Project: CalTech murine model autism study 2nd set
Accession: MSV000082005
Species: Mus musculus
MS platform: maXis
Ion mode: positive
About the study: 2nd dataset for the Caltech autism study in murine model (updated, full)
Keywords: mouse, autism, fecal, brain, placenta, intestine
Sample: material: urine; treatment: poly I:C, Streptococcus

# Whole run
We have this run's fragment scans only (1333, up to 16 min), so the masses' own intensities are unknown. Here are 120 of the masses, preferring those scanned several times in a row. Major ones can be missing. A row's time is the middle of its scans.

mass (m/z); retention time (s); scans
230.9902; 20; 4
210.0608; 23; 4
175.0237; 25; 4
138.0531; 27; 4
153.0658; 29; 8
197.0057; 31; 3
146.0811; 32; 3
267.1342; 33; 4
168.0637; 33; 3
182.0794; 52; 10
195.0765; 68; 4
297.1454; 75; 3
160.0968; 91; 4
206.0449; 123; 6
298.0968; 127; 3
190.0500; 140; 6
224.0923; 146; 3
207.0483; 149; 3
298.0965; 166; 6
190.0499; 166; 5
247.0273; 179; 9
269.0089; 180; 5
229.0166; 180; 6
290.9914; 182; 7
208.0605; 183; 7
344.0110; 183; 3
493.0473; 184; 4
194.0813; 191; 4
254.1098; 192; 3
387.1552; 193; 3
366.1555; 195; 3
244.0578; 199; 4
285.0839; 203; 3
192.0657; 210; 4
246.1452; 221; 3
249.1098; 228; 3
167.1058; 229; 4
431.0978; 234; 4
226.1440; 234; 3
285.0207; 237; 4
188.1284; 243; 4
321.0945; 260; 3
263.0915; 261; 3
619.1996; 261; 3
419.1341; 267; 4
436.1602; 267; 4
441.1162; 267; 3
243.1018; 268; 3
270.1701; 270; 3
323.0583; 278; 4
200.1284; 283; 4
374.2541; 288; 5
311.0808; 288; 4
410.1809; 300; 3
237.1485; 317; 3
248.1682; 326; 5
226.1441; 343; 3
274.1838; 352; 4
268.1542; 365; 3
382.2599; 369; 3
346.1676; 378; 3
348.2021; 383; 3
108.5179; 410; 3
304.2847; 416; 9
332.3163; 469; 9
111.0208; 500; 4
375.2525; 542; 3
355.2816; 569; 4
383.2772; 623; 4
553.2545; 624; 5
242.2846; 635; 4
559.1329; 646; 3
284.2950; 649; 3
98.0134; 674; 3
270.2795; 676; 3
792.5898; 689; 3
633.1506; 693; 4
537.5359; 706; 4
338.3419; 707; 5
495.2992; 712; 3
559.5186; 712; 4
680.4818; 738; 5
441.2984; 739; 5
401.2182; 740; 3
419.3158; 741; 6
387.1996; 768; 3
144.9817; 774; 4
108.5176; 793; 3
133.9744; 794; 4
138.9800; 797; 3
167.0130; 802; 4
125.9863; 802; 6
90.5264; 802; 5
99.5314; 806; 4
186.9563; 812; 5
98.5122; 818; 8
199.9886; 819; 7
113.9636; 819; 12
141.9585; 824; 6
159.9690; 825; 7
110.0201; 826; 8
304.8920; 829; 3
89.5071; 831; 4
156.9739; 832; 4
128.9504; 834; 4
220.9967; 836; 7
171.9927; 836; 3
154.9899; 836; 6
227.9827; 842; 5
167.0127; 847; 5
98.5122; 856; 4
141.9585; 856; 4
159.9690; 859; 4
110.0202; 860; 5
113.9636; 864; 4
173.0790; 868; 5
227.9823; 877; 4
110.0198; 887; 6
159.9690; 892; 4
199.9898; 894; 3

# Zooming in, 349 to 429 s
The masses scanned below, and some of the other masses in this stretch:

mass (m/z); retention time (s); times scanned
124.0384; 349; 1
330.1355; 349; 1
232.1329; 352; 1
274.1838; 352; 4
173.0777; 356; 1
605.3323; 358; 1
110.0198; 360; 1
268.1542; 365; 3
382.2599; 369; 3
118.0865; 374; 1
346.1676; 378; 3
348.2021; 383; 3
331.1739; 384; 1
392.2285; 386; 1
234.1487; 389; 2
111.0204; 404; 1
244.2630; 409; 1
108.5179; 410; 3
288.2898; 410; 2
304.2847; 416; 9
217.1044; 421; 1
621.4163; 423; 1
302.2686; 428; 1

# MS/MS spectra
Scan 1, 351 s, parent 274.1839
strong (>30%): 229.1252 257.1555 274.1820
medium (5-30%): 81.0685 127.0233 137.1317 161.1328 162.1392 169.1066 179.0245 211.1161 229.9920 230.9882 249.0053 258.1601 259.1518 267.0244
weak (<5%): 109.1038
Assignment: Precursor loses C2H7N to 229.1252. Assigned ions: 257.1555 C14H25O2S+, 229.1252 C12H21O2S+, 211.1161 C12H19OS+, 137.1317 C10H17+. Ion formula probably C14H28NO2S+. (p = 0.54)

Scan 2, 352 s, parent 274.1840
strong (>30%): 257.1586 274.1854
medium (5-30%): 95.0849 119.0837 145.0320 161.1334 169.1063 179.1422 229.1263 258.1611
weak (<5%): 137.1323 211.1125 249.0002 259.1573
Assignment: Precursor loses NH3 to 257.1586, C2H7N to 229.1263. Ion formula probably C14H28NO2S+. (p = 0.61)

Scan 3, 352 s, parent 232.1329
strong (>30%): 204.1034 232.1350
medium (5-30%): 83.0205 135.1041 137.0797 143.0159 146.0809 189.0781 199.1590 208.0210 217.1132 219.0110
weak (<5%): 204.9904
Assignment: Ion formula probably C14H18NO2+.

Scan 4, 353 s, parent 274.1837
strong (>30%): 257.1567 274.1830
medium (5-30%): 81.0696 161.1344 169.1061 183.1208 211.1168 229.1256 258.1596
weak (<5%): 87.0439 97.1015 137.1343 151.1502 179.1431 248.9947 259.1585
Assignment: Precursor loses NH3 to 257.1567, C2H7N to 229.1256. Ion formula probably C14H28NO2S+. (p = 0.61)

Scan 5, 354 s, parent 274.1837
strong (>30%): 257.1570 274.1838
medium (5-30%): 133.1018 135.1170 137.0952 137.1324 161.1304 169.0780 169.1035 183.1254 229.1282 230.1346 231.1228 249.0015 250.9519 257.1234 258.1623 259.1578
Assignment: Precursor loses NH3 to 257.1570. Candidate ion formulas, none certain: C14H28NO2S+ 0.39. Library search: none.

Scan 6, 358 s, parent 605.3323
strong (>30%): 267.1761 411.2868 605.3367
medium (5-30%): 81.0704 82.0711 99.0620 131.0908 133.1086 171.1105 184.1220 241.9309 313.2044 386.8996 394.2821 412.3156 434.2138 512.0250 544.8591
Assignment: Peaks explained: 411.2868 C27H39O3+, 267.1761 C19H23O+, 81.0704 C6H9+. Ion formula probably C33H49O10+.

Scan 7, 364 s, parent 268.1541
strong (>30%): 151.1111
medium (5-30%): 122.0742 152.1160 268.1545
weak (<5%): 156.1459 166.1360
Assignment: Ion formula probably C14H22NO4+. This scan alone may not settle the call. (p = 0.69)

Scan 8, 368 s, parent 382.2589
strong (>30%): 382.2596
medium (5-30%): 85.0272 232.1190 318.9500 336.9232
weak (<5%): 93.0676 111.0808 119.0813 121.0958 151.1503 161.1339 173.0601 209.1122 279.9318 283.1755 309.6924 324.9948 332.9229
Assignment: Ion formula probably C21H36NO5+. This scan alone may not settle the call.

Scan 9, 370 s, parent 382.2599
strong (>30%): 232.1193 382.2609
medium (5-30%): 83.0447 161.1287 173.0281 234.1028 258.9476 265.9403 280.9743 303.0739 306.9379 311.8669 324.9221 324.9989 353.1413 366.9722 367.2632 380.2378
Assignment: Ion formula probably C21H36NO5+. This scan alone may not settle the call.

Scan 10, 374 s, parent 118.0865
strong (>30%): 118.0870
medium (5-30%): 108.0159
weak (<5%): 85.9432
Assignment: Ion formula probably C5H12NO2+. This scan alone may not settle the call.

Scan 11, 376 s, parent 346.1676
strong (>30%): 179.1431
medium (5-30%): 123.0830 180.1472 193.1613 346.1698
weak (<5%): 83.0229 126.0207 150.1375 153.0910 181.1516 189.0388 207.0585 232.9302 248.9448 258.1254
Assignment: Ion formula probably C16H28NO5S+. This scan alone may not settle the call. (p = 0.78)

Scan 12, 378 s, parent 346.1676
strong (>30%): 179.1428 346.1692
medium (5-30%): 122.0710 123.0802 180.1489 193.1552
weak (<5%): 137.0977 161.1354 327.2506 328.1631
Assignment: Ion formula probably C16H28NO5S+. This scan alone may not settle the call. (p = 0.78)

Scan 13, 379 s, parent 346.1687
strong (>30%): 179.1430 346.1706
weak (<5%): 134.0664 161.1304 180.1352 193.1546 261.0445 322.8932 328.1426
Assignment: Ion formula probably C16H28NO5S+. (p = 0.80)

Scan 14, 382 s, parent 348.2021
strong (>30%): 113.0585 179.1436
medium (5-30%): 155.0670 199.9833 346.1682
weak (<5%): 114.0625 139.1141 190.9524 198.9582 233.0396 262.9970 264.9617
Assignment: Ion formula probably C16H30NO7+.

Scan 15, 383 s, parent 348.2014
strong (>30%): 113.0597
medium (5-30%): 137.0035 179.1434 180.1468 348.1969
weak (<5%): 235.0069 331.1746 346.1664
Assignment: Fragment formulas: 331.1746 C16H27O7+, 179.1434 C12H19O+, 113.0597 C6H9O2+. Ion formula probably C16H30NO7+. (p = 0.57) Likely class: Carboxylic acids and derivatives.

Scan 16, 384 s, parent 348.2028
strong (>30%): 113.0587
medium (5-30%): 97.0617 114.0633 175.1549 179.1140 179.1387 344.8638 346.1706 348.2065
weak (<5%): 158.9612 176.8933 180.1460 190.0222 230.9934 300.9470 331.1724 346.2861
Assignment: [M+NH4]+ of C16H26O7; best candidate, uncertain: Tetraethylene glycol dimethacrylate, C=C(C)C(=O)OCCOCCOCCOCCOC(=O)C(=C)C. (p = 0.58)

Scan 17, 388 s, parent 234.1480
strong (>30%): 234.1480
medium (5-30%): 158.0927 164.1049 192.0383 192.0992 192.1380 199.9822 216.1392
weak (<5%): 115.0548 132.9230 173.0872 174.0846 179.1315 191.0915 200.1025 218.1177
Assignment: Precursor loses C2H2O to 192.1380. Ion formula probably C14H20NO2+.

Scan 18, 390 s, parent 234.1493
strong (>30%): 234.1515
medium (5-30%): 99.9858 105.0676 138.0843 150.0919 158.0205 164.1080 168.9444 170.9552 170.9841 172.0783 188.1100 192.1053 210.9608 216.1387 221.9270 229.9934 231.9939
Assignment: Precursor loses H2O to 216.1387. No formula scored well. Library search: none.

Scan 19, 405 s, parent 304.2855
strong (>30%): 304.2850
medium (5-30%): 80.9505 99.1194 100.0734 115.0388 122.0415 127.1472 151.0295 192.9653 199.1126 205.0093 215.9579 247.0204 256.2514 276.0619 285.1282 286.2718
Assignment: Ion formula probably C17H38NO3+. This scan alone may not settle the call.

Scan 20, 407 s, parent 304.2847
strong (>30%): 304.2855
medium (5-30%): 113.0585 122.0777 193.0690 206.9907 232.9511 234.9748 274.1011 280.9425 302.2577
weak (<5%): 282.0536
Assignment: Ion formula probably C17H38NO3+. This scan alone may not settle the call.

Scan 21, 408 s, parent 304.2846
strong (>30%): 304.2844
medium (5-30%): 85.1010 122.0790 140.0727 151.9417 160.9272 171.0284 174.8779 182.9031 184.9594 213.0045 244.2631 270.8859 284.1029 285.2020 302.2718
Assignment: Precursor loses C2H4O2 to 244.2631. Ion formula probably C17H38NO3+. This scan alone may not settle the call.

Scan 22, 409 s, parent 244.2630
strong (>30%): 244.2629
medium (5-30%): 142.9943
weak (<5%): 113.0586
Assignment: Ion formula probably C15H34NO+. This scan alone may not settle the call.

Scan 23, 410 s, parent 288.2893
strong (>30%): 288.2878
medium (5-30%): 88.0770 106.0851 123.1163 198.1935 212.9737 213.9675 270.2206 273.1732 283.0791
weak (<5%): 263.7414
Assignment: Fragments: 123.1163 C9H15+, 88.0770 C4H10NO+. Ion formula probably C17H38NO2+.

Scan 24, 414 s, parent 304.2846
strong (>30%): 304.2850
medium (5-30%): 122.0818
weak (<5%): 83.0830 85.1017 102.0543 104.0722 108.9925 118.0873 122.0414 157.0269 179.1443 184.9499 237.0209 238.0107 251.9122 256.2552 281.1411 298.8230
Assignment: Ion formula probably C17H38NO3+. (p = 0.79)

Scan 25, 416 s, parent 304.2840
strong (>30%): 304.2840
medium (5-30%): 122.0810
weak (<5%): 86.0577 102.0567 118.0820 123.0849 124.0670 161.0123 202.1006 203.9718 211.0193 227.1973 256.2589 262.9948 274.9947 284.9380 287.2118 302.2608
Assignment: Ion formula probably C17H38NO3+. This scan alone may not settle the call. (p = 0.79)

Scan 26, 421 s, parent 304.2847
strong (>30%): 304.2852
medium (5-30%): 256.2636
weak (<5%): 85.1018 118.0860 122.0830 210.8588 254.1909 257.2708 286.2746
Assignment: Peaks explained: 256.2636 C16H34NO+, 118.0860 C5H12NO2+. [M+H]+ of C17H37NO3; a weak lead is N,N-bis(2-hydroxyethyl)tridecan-1-amine oxide, CCCCCCCCCCCCC[N+]([O-])(CCO)CCO or something close to it. (p = 0.52). Likely class: Organonitrogen compounds.
Possible structures for C17H37NO3 [M+H]+ (probability):
N,N-bis(2-hydroxyethyl)tridecan-1-amine oxide, CCCCCCCCCCCCC[N+]([O-])(CCO)CCO, p=40%
something else, p=60%

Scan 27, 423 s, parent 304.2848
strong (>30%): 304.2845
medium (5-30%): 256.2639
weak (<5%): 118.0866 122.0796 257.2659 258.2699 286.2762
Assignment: Assigned ions: 286.2762 C17H36NO2+, 256.2639 C16H34NO+, 118.0866 C5H12NO2+. [M+H]+ of C17H37NO3; a weak lead is N,N-bis(2-hydroxyethyl)tridecan-1-amine oxide, CCCCCCCCCCCCC[N+]([O-])(CCO)CCO or something close to it. (p = 0.52). Likely class: Organonitrogen compounds.
Possible structures for C17H37NO3 [M+H]+ (probability):
N,N-bis(2-hydroxyethyl)tridecan-1-amine oxide, CCCCCCCCCCCCC[N+]([O-])(CCO)CCO, p=40%
something else, p=60%

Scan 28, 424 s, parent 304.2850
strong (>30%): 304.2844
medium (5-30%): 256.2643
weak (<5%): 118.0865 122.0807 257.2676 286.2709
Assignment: Peaks explained: 256.2643 C16H34NO+, 122.0807 C4H12NO3+, 118.0865 C5H12NO2+. [M+H]+ of C17H37NO3; a weak lead is N,N-bis(2-hydroxyethyl)tridecan-1-amine oxide, CCCCCCCCCCCCC[N+]([O-])(CCO)CCO or something close to it. (p = 0.52). Likely class: Organonitrogen compounds.
Possible structures for C17H37NO3 [M+H]+ (probability):
N,N-bis(2-hydroxyethyl)tridecan-1-amine oxide, CCCCCCCCCCCCC[N+]([O-])(CCO)CCO, p=40%
something else, p=60%

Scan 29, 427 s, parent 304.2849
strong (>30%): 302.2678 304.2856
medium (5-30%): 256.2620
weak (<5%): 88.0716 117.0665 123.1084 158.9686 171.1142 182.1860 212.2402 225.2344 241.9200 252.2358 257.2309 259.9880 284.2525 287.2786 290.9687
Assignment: Ion formula probably C17H38NO3+.

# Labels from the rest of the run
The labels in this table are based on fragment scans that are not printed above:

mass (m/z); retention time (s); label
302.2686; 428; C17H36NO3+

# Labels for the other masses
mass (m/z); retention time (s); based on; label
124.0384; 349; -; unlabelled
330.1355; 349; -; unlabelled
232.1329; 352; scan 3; tentatively C14H18NO2+
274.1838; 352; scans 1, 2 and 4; tentatively C14H28NO2S+
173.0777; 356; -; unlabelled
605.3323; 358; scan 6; tentatively C33H49O10+
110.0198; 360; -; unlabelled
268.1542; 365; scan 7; tentatively C14H22NO4+
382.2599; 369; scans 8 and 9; tentatively C21H36NO5+
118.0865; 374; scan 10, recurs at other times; tentatively C5H12NO2+ (perhaps background, or a peak's tail)
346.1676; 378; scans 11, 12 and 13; tentatively C16H28NO5S+
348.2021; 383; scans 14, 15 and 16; tentatively Tetraethylene glycol dimethacrylate, C16H26O7 [M+NH4]+, usually a lab contaminant
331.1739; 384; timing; probably [M+H]+ of the molecule that gives 348.2021 (tentatively Tetraethylene glycol dimethacrylate), usually a lab contaminant
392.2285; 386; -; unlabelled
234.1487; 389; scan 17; tentatively C14H20NO2+
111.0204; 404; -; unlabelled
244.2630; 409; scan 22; tentatively C15H34NO+
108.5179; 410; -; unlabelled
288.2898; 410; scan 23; tentatively C17H38NO2+
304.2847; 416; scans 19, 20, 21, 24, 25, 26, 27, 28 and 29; tentatively N,N-bis(2-hydroxyethyl)tridecan-1-amine oxide or an isomer, C17H37NO3 [M+H]+, usually a lab contaminant
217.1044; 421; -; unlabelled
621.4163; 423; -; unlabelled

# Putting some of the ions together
- At 383 s, 2 masses probably come from one molecule, tentatively Tetraethylene glycol dimethacrylate (C16H26O7), usually a lab contaminant: 348.2021 [M+NH4]+ and 331.1739 [M+H]+.